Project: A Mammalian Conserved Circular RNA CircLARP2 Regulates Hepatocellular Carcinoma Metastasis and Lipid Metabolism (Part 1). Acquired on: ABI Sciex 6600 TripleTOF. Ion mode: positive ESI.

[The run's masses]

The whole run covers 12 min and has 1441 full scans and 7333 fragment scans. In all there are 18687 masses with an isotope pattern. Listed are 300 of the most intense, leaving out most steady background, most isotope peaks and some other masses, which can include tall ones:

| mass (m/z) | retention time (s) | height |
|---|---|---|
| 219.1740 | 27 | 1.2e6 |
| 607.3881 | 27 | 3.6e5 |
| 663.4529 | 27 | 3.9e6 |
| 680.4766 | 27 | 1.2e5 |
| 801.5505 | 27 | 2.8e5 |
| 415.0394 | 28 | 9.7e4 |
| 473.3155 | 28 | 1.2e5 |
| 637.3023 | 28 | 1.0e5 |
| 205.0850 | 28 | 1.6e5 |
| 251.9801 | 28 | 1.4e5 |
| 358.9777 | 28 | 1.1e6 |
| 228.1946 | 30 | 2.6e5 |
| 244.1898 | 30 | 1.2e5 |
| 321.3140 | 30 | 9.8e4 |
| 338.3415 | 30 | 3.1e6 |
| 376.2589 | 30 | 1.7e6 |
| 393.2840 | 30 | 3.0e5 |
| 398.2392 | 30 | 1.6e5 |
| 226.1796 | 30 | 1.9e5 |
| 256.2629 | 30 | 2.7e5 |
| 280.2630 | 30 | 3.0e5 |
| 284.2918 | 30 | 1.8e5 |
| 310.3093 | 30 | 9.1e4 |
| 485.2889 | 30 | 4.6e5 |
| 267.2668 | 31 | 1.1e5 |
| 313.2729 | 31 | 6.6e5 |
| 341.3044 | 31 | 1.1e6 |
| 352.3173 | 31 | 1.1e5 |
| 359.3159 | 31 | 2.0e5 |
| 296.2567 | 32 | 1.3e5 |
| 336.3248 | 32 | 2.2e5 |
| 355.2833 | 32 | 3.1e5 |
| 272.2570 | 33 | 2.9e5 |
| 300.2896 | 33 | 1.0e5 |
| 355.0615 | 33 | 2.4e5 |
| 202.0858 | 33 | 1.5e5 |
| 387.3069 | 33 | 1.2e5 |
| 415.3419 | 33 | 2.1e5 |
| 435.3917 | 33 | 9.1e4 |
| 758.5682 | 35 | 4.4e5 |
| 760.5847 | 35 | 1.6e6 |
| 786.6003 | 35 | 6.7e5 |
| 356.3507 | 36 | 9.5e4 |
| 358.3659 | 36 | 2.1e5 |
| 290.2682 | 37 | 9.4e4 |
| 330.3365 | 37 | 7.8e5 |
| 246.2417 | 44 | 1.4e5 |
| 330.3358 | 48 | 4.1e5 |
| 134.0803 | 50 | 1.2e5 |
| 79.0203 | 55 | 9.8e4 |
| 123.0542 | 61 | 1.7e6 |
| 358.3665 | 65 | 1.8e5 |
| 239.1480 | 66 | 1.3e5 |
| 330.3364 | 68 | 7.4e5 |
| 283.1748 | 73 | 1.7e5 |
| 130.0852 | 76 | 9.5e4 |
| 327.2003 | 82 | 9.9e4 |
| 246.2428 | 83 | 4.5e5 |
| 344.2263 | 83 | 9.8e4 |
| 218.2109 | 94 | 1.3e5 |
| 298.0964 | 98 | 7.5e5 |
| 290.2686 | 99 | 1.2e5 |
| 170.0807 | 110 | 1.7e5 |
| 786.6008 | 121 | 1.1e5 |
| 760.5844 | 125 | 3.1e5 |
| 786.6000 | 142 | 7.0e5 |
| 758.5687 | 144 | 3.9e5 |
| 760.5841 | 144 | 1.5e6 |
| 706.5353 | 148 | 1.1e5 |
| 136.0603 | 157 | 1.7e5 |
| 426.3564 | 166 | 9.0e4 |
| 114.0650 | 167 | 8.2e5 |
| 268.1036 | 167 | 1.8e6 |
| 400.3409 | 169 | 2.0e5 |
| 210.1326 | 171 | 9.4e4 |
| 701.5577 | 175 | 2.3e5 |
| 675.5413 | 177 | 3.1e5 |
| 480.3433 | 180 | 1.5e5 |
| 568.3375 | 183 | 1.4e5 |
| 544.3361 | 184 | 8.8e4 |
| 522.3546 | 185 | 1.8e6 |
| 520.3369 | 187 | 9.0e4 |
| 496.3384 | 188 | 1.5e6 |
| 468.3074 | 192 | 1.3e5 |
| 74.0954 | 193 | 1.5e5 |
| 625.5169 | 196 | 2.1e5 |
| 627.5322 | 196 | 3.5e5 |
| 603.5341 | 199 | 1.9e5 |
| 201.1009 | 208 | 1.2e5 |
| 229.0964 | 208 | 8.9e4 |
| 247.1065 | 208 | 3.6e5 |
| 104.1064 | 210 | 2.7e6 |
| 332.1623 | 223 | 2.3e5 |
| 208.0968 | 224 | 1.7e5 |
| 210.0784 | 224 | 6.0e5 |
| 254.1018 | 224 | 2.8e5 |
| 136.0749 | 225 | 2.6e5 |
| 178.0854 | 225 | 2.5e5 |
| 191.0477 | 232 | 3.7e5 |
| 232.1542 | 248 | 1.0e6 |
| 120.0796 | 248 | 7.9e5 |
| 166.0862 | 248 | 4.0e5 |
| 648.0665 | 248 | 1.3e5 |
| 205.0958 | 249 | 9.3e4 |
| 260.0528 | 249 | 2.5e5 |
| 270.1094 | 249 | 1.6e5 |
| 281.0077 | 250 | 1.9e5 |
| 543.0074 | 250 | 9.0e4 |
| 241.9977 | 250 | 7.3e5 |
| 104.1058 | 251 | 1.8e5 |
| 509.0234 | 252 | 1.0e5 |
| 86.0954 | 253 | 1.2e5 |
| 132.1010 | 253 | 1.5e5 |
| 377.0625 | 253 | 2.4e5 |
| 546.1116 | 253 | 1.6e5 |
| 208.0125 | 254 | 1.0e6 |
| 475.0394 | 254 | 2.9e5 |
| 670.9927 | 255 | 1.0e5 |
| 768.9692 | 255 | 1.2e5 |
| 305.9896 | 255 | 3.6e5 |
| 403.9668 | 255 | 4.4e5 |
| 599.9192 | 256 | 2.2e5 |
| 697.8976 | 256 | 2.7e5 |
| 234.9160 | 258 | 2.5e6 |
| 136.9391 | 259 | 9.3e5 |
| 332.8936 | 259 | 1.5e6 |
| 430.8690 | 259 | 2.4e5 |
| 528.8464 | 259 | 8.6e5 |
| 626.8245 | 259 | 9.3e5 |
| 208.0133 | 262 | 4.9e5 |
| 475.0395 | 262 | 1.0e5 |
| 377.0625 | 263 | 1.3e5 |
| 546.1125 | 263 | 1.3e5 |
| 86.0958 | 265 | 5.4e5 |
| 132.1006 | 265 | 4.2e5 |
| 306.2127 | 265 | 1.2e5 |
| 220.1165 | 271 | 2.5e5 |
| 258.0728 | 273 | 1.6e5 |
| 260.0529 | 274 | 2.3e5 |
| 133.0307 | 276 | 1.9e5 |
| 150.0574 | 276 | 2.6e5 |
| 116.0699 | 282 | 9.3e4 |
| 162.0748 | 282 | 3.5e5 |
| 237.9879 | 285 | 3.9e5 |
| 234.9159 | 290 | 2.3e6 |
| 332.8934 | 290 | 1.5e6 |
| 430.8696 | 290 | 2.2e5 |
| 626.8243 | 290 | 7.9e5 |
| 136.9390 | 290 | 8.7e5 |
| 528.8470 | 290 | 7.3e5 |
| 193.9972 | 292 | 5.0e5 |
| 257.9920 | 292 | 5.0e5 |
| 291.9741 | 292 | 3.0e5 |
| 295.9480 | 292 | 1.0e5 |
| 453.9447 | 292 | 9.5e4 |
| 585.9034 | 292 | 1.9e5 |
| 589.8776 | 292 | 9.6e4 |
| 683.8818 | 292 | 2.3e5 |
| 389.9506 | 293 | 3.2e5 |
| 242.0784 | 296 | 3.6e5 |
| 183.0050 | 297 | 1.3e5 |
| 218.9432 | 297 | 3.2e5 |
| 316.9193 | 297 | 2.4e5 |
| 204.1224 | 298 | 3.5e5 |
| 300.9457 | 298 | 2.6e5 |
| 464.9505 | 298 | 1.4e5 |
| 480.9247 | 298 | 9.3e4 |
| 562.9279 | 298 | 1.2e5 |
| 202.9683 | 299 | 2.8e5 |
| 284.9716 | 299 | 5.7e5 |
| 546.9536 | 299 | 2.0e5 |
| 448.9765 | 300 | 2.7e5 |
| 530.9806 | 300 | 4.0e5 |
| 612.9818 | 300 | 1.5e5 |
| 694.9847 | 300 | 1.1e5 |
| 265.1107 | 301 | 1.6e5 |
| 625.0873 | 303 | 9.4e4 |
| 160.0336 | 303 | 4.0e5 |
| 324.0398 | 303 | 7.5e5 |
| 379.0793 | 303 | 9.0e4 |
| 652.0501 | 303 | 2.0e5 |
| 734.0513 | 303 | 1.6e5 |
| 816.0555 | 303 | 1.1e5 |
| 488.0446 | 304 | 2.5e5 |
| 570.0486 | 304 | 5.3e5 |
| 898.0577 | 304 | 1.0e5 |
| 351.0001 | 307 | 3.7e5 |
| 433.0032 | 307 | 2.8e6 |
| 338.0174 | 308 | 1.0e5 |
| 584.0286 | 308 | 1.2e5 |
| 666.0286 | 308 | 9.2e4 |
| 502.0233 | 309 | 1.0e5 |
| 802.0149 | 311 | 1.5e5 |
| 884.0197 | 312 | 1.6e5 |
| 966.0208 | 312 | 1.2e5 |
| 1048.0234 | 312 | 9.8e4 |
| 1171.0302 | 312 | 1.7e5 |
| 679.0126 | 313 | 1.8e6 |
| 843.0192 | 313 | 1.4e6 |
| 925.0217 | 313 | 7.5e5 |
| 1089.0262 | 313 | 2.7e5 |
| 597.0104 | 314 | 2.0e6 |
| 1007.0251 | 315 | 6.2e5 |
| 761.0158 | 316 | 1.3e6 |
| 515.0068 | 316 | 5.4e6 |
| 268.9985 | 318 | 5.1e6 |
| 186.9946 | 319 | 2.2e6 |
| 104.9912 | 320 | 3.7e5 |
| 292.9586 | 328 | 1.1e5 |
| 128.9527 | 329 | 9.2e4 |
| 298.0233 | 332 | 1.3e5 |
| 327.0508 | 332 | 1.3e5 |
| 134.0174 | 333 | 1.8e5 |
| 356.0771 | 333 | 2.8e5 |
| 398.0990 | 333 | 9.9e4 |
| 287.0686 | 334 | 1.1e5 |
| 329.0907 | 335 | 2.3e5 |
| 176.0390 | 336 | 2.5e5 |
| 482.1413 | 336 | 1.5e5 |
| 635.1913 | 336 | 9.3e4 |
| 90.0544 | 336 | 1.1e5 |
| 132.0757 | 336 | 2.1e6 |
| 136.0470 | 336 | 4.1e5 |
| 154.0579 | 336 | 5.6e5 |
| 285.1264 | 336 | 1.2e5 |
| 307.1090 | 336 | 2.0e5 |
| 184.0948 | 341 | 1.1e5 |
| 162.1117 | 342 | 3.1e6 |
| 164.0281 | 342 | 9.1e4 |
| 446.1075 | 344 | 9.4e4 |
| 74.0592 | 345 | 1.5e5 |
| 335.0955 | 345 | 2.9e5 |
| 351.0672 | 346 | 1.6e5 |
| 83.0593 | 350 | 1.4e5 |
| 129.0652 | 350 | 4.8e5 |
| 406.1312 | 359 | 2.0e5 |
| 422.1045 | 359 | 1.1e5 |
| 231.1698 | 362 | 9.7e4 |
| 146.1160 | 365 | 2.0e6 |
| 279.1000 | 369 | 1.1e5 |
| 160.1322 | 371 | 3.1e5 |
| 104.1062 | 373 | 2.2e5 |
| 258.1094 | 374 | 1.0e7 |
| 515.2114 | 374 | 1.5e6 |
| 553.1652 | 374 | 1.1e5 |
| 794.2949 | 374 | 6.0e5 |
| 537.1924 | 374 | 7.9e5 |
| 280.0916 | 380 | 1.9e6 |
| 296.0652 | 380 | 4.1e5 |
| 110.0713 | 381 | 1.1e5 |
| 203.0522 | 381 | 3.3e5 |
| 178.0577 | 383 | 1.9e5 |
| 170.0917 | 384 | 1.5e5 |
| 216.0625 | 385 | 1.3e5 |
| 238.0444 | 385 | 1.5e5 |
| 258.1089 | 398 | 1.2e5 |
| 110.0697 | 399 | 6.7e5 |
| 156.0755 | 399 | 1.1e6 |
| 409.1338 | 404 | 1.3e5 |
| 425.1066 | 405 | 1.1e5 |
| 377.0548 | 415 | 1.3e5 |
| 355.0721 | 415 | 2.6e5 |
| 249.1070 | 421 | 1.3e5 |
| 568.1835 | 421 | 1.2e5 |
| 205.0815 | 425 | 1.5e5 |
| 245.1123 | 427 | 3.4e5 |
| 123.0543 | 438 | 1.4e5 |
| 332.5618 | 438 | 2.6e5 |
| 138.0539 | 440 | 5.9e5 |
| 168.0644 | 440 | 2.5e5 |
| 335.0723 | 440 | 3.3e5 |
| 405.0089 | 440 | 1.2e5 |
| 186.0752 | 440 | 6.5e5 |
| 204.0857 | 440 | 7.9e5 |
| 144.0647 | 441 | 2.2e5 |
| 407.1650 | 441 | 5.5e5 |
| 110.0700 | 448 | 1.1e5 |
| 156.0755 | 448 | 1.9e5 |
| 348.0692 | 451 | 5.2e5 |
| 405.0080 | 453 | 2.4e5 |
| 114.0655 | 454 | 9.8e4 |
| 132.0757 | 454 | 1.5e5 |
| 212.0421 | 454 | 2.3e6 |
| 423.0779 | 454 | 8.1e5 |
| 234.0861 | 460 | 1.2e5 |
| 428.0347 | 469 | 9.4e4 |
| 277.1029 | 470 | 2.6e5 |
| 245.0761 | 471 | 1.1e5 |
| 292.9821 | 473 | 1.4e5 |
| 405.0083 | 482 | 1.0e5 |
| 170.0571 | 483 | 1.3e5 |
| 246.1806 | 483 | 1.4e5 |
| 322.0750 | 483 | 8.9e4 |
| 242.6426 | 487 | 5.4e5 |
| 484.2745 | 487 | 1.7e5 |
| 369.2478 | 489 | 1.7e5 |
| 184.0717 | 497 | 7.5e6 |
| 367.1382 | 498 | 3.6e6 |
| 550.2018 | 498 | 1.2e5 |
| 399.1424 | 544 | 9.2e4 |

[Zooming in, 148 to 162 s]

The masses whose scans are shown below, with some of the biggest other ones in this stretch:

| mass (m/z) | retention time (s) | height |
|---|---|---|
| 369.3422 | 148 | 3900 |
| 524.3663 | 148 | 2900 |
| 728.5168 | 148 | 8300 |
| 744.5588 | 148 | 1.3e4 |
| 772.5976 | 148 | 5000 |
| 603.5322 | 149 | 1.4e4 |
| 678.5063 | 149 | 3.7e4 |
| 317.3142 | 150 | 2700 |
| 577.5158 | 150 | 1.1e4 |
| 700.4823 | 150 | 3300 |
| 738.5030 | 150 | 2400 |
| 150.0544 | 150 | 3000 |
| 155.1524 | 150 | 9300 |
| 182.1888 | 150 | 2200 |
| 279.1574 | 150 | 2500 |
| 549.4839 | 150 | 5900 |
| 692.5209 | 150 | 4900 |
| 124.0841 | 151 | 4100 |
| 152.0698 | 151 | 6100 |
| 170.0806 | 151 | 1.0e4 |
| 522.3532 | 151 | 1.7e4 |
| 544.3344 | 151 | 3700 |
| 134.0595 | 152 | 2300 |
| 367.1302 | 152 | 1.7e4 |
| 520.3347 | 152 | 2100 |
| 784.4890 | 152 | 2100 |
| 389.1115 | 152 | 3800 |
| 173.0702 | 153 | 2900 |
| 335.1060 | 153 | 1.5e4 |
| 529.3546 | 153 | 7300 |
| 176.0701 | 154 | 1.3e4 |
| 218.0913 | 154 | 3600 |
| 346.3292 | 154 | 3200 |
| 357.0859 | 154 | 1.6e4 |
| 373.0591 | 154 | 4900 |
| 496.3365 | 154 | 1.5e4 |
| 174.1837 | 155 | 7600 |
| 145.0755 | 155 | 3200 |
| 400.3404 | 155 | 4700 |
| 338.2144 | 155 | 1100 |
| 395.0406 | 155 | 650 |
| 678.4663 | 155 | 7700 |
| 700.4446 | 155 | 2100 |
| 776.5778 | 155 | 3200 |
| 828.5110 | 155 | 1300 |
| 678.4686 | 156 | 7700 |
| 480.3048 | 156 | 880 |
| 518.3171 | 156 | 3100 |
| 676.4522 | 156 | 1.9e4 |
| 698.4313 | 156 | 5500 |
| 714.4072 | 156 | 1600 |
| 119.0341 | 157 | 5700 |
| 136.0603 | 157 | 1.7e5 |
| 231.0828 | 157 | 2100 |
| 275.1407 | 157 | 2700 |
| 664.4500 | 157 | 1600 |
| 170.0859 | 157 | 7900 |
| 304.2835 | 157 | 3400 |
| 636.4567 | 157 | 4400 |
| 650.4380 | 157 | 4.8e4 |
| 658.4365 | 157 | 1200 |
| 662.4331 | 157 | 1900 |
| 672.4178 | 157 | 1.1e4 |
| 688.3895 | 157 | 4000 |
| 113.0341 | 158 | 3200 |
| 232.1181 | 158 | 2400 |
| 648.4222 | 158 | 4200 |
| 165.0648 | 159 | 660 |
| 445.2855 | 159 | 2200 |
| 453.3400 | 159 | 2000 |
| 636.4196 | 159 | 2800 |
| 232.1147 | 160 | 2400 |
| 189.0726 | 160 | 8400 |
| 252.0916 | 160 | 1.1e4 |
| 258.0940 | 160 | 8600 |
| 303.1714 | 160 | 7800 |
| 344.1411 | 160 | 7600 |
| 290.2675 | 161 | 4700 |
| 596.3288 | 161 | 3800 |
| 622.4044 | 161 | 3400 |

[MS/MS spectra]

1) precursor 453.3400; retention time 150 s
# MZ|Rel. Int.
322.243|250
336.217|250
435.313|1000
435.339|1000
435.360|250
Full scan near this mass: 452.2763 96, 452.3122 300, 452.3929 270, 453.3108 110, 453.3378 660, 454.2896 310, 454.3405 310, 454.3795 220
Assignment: Best ion formula, uncertain: C24H45N4O4+. This scan alone may not settle the call.

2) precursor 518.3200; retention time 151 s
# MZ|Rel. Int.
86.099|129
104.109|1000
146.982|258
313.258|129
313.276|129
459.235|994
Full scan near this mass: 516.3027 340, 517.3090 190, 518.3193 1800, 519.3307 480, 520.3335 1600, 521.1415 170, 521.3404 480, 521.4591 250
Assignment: The ion is C24H50NNaO7P+. This scan alone may not settle the call.

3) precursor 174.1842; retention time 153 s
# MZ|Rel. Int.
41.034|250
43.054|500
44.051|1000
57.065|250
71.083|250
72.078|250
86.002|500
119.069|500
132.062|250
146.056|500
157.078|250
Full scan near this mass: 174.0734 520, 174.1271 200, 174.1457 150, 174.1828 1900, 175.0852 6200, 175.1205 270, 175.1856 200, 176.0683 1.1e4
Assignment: Best ion formula, uncertain: C10H24NO+. Some main peaks are unassigned, so the spectrum may be mixed.

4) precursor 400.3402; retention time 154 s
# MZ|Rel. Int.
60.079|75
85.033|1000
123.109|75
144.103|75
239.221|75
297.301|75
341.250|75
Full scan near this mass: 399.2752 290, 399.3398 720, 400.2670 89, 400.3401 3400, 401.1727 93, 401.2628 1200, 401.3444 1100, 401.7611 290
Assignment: The ion is C23H46NO4+. This scan alone may not settle the call. Some main peaks are unassigned, so the spectrum may be mixed.

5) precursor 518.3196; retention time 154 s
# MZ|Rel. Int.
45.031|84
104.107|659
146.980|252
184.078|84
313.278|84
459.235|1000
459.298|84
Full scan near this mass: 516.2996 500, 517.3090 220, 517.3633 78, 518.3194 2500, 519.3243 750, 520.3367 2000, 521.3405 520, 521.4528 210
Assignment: The ion is C24H50NNaO7P+. This scan alone may not settle the call.

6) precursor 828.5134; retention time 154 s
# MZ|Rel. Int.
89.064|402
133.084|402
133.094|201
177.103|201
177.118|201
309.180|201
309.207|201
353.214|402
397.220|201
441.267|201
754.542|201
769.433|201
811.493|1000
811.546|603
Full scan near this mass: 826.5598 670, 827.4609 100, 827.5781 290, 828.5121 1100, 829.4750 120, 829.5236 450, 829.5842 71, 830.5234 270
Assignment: Best ion formula, uncertain: C36H78NO19+. The call may need more than this one scan.

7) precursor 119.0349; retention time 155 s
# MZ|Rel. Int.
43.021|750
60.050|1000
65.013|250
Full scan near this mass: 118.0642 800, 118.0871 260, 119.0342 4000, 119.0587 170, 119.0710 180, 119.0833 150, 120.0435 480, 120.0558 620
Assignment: The ion is C5H3N4+. This ion alone may not settle the call. Some main peaks are unassigned, so the spectrum may be mixed.

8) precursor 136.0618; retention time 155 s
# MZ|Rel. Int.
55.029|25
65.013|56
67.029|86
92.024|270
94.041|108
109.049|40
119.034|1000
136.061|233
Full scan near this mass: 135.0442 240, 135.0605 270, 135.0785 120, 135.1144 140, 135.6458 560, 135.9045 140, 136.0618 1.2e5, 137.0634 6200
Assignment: The ion is C5H6N5+. May be an in-source fragment.

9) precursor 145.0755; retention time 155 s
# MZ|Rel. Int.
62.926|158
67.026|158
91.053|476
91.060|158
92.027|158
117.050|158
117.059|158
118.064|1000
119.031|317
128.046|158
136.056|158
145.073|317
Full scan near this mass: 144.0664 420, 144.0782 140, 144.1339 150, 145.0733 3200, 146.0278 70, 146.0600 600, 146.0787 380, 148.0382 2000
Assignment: C9H9N2+; most likely C9H8N2 as [M+H]+. No structure assigned.

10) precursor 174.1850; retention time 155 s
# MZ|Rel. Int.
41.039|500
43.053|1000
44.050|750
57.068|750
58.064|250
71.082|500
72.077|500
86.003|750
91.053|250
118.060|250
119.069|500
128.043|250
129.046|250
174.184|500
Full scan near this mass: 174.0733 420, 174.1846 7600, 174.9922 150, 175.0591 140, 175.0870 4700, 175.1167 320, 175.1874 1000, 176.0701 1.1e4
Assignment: The ion is C10H24NO+.

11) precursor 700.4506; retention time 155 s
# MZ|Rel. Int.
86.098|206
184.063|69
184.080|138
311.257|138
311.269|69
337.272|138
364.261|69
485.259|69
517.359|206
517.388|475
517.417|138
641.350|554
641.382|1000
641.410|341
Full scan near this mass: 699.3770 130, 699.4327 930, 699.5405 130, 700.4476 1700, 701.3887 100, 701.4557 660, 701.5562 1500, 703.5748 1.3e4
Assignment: Tentatively the lipid PS O-29:1 (C35H68NO9P, [M+Na]+). This ion alone may not settle the call.
Peaks:
- 641.410 C33H63NaO8P+
- 641.382 C32H59NaO9P+
- 517.359 C26H55NaO6P+
- 184.080 C5H14NO6+

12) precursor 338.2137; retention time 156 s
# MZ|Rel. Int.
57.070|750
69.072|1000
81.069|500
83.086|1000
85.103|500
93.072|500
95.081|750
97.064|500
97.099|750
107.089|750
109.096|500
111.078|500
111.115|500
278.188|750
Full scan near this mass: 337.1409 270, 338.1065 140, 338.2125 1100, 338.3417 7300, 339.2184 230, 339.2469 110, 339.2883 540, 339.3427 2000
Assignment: Low-mass fragments fit 83.086 C6H11+, 57.070 C4H9+. The spectrum may be mixed.

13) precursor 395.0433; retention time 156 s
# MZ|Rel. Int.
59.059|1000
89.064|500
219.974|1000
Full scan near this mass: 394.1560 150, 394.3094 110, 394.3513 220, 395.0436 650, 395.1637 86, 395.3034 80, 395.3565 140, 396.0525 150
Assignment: Best ion formula, uncertain: C16H17KN2NaO4S+. This ion alone may not settle the call. The spectrum may be mixed.
Peaks:
- 59.059 C2H7N2+

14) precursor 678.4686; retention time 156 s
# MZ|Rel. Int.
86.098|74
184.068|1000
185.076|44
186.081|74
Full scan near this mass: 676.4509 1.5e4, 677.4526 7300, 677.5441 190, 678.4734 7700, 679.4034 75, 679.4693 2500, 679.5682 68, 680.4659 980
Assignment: The ion is C35H69NO9P+. This scan alone may not settle the call. Some main peaks are unassigned, so the spectrum may be mixed.

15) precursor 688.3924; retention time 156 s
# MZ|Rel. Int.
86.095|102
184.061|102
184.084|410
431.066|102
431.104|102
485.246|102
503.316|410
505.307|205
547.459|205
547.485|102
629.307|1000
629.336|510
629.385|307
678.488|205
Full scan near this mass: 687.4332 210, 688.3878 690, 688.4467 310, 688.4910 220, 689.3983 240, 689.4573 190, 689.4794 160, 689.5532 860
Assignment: Best ion formula, uncertain: C33H64KNO9P+. This ion alone may not settle the call. The spectrum may be mixed.

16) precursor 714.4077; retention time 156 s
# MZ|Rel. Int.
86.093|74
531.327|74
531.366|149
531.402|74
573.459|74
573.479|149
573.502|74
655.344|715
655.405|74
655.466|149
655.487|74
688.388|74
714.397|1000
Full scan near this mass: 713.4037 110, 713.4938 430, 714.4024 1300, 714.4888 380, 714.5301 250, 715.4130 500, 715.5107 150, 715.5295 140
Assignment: Best ion formula, uncertain: C35H66KNO9P+. This ion alone may not settle the call.

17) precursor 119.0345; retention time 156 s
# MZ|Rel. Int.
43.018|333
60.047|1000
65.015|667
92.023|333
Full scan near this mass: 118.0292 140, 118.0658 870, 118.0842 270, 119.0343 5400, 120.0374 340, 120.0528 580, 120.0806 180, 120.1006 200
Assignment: Best ion formula, uncertain: C5H3N4+. Some main peaks are unassigned, so the spectrum may be mixed.

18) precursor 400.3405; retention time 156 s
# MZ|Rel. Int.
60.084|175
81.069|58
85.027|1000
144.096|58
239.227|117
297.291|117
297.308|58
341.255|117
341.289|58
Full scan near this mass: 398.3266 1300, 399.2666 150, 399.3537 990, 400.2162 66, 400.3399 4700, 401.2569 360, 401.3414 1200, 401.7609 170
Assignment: The ion is C23H46NO4+. This scan alone may not settle the call.
Peaks:
- 85.027 C4H5O2+
- 81.069 C6H9+

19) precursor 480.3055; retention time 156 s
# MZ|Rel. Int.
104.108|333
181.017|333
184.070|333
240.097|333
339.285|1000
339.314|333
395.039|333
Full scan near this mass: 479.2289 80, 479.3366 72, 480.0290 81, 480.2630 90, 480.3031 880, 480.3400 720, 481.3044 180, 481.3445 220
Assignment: Best ion formula, uncertain: C23H47NO7P+. The spectrum may be mixed.

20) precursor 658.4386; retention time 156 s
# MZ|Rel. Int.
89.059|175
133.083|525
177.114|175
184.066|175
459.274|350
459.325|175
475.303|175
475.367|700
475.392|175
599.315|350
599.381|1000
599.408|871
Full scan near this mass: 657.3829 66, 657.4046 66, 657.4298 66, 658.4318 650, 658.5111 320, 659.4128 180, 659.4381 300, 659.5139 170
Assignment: Best ion formula, uncertain: C33H66NNaO8P+. This ion alone may not settle the call.

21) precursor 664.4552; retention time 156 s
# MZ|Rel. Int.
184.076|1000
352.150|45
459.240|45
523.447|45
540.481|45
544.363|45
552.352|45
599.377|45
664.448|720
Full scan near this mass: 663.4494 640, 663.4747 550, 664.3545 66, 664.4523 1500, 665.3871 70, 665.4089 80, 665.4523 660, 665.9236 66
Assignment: C34H67NO9P+; most likely C34H66NO9P as [M+H]+. No structure assigned. This scan alone may not settle the call.
Peaks:
- 664.448 precursor
- 544.363 C25H55NO9P+
- 523.447 C29H64O5P+
- 352.150 C14H27NO7P+
- 184.076 C12H10NO+

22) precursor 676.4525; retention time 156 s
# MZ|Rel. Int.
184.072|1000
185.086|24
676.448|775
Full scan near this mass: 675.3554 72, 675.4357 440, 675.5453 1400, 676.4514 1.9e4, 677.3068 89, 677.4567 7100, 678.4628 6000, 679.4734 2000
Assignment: Elutes with scan 16, and the two masses fit one molecule, C35H66NO9P, as [M+K]+ there and [M+H]+ here. That would make the ion C35H67NO9P+.
Peaks:
- 676.448 precursor
- 184.072 C5H15NO4P+

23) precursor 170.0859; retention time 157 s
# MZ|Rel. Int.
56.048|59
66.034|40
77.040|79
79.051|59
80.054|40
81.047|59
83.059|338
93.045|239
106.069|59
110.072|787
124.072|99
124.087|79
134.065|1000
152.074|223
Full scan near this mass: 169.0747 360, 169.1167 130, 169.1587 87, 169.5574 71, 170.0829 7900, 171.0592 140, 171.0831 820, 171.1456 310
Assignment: Precursor loses H2O to 152.074, 2 H2O to 134.065.

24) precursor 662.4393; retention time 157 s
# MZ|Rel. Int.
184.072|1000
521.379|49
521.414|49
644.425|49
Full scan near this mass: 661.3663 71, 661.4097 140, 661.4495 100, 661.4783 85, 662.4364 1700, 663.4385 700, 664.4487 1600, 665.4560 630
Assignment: Likely the lipid PS 28:0 (C34H66NO10P, [M+H-H2O]+).
Peaks:
- 644.425 C34H63NO8P+
- 521.414 C32H58O3P+
- 184.072 C5H15NO4P+

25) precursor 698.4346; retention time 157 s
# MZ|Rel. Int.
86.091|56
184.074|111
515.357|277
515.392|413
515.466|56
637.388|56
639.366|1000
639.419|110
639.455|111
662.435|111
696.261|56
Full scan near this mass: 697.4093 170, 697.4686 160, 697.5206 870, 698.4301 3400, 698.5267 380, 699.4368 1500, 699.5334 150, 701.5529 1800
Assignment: Appears at about the same time as scan 16, and the two masses fit one molecule, C35H66NO9P, as [M+K]+ there and [M+Na]+ here. The ion is then C35H66NNaO9P+.
Peaks:
- 639.366 C32H57NaO9P+
- 637.388 C33H59NaO8P+
- 515.466 C31H63O5+

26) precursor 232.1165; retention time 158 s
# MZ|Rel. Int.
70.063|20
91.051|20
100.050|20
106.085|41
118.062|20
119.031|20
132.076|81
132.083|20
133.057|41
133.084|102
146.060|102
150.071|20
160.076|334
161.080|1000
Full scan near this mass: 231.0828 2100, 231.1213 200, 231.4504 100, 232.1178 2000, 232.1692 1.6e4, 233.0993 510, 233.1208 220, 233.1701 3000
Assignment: [M+Na]+ of C8H19NO5, probably bis-tris, OCCN(CCO)C(CO)(CO)CO. This ion alone may not settle the call. The spectrum may be mixed.
Peaks:
- 161.080 C7H13O4+
- 106.085 C4H12NO2+ from *N(CCO)CCO

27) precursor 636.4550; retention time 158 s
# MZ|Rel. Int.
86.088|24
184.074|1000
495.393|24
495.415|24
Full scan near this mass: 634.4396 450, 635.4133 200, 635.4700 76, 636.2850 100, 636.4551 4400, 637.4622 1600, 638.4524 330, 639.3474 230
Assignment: C33H67NO8P+; most likely C33H66NO8P as [M+H]+. No structure assigned. This scan alone may not settle the call.

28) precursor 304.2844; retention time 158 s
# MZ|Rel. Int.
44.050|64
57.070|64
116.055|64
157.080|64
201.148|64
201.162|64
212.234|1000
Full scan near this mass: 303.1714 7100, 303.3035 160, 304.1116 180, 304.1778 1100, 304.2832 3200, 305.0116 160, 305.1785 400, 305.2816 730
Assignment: Low-mass fragments fit 57.070 C4H9+, 44.050 C2H6N+.

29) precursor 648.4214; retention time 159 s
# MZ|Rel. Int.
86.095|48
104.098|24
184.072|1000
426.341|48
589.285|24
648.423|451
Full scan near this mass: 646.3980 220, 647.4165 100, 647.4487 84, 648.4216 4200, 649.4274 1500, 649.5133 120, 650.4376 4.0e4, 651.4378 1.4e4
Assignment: Tentatively the lipid PS 27:0 (C33H64NO10P, [M+H-H2O]+).
Peaks:
- 648.423 precursor
- 184.072 C5H15NO4P+

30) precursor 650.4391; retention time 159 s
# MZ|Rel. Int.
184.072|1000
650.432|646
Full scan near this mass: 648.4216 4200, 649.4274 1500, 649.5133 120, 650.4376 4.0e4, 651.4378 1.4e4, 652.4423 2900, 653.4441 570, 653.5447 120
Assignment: Elutes with scan 15, and together they fit one molecule, C33H64NO9P, as [M+K]+ there and [M+H]+ here. Likely the lipid PC 25:1;O (C33H64NO9P, [M+H]+).
Peaks:
- 650.432 precursor
- 184.072 C5H15NO4P+

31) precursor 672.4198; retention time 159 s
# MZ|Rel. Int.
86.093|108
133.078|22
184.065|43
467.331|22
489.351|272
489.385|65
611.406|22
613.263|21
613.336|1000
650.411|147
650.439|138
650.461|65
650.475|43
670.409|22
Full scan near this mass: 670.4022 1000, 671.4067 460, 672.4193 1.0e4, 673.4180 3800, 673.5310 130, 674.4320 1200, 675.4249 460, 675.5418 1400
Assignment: Elutes with scan 30, and together they fit one molecule, C33H64NO9P, as [M+H]+ there and [M+Na]+ here. So this ion is probably C33H64NNaO9P+.

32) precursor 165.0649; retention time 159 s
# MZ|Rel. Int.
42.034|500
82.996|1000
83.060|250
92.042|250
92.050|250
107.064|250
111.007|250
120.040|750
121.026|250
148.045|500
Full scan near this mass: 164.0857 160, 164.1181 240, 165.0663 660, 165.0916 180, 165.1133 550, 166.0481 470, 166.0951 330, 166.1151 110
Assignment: Low-mass fragments fit 92.050 C6H6N+, 83.060 C4H7N2+, 42.034 C2H4N+. The spectrum may be mixed.

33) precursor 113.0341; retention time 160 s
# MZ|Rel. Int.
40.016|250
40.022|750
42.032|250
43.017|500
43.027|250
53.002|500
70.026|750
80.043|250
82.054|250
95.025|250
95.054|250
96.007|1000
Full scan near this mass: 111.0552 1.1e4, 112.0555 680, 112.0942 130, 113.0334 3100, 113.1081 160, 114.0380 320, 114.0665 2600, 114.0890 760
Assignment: C4H5N2O2+; most likely C4H4N2O2 as [M+H]+. No structure assigned.

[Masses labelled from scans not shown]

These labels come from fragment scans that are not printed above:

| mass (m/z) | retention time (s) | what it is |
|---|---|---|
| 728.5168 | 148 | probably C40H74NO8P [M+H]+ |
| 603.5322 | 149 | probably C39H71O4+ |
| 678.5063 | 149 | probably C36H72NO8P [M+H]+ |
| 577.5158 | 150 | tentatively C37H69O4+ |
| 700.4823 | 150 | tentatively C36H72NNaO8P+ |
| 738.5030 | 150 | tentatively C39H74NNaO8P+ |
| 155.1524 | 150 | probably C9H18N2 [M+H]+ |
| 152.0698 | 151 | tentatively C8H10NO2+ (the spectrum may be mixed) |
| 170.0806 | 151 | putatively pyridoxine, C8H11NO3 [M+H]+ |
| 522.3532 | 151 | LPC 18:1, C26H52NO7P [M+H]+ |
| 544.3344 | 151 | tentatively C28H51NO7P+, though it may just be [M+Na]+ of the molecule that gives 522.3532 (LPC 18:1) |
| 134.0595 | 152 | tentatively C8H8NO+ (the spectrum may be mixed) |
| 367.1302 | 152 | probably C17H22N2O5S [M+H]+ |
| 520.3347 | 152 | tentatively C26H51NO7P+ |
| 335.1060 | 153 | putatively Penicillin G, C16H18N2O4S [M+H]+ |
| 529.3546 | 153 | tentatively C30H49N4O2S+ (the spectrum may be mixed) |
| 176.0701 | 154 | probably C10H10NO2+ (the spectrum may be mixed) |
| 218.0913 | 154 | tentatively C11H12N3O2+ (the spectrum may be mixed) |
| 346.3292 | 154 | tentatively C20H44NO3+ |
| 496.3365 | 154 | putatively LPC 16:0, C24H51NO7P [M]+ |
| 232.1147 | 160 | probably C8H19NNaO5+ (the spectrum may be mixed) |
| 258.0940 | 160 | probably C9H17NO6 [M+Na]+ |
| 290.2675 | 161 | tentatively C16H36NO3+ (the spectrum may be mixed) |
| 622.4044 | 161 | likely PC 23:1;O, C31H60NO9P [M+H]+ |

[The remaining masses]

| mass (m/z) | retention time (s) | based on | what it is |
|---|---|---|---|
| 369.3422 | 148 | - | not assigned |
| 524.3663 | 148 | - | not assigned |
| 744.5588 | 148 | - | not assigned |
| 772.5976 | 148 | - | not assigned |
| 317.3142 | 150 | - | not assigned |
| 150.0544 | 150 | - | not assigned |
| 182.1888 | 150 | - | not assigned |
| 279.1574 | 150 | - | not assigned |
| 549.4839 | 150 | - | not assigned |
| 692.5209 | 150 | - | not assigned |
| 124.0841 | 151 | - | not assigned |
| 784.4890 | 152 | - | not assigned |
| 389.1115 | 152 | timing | probably [M+Na]+ of the molecule that gives 367.1302 (C17H22N2O5S) |
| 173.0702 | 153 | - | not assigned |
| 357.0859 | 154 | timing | probably [M+Na]+ of the molecule that gives 335.1060 (putatively Penicillin G) |
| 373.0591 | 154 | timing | probably [M+K]+ of the molecule that gives 335.1060 (putatively Penicillin G) |
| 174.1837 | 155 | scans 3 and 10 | tentatively C10H24NO+ (the spectrum may be mixed) |
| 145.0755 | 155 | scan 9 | probably C9H8N2 [M+H]+ |
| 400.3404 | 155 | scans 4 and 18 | probably C23H46NO4+ (the spectrum may be mixed) |
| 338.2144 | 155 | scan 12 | not assigned |
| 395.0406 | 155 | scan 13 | tentatively C16H17KN2NaO4S+ (the spectrum may be mixed) |
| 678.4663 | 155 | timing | probably [M+H]+ of the molecule that gives 700.4446 (tentatively PS O-29:1) |
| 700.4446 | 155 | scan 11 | tentatively PS O-29:1, C35H68NO9P [M+Na]+ |
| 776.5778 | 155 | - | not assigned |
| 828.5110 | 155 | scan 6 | tentatively C36H78NO19+ |
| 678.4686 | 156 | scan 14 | probably C35H69NO9P+ (the spectrum may be mixed) |
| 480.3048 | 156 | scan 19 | tentatively C23H47NO7P+ (the spectrum may be mixed) |
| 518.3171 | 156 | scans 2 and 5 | probably C24H50NNaO7P+ |
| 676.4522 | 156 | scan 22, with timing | probably [M+H]+ of the molecule that gives 698.4313 (C35H66NO9P) |
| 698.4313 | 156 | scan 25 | probably C35H66NO9P [M+Na]+ |
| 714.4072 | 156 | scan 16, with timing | probably [M+K]+ of the molecule that gives 698.4313 (C35H66NO9P) |
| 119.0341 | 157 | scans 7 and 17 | probably C5H3N4+ (the spectrum may be mixed) |
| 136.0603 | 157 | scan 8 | probably C5H6N5+ |
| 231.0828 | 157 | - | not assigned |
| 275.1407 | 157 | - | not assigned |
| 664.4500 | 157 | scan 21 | probably C34H66NO9P [M+H]+ |
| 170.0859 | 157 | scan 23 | not assigned |
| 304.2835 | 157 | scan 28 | not assigned |
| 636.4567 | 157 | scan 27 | probably C33H66NO8P [M+H]+ |
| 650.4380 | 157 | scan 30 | likely PC 25:1;O, C33H64NO9P [M+H]+ |
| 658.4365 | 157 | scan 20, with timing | probably [M+Na]+ of the molecule that gives 636.4567 (C33H66NO8P) |
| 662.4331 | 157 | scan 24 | likely PS 28:0, C34H66NO10P [M+H-H2O]+ |
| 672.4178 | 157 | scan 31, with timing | probably [M+Na]+ of the molecule that gives 650.4380 (likely PC 25:1;O) |
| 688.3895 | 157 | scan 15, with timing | probably [M+K]+ of the molecule that gives 650.4380 (likely PC 25:1;O) |
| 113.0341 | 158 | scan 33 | probably C4H4N2O2 [M+H]+ |
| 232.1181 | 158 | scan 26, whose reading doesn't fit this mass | not assigned |
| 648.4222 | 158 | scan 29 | tentatively PS 27:0, C33H64NO10P [M+H-H2O]+ |
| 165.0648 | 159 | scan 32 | not assigned |
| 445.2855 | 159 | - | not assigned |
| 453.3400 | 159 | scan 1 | tentatively C24H45N4O4+ |
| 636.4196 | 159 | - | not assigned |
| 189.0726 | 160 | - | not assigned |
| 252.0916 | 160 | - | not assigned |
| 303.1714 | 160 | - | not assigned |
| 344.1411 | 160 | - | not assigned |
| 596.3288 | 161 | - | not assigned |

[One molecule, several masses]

- At 152 s, 2 masses probably come from one molecule, C17H22N2O5S: 367.1302 [M+H]+ and 389.1115 [M+Na]+.
- At 153 s, 3 masses probably come from one molecule, putatively Penicillin G (C16H18N2O4S): 335.1060 [M+H]+, 357.0859 [M+Na]+ and 373.0591 [M+K]+.
- At 155 s, 2 masses probably come from one molecule, tentatively PS O-29:1 (C35H68NO9P): 700.4446 [M+Na]+ and 678.4663 [M+H]+.
- At 156 s, 3 masses probably come from one molecule, C35H66NO9P: 698.4313 [M+Na]+, 676.4522 [M+H]+ and 714.4072 [M+K]+.
- At 157 s, 3 masses probably come from one molecule, likely PC 25:1;O (C33H64NO9P): 650.4380 [M+H]+, 672.4178 [M+Na]+ and 688.3895 [M+K]+.
- At 157 s, 2 masses probably come from one molecule, C33H66NO8P: 636.4567 [M+H]+ and 658.4365 [M+Na]+.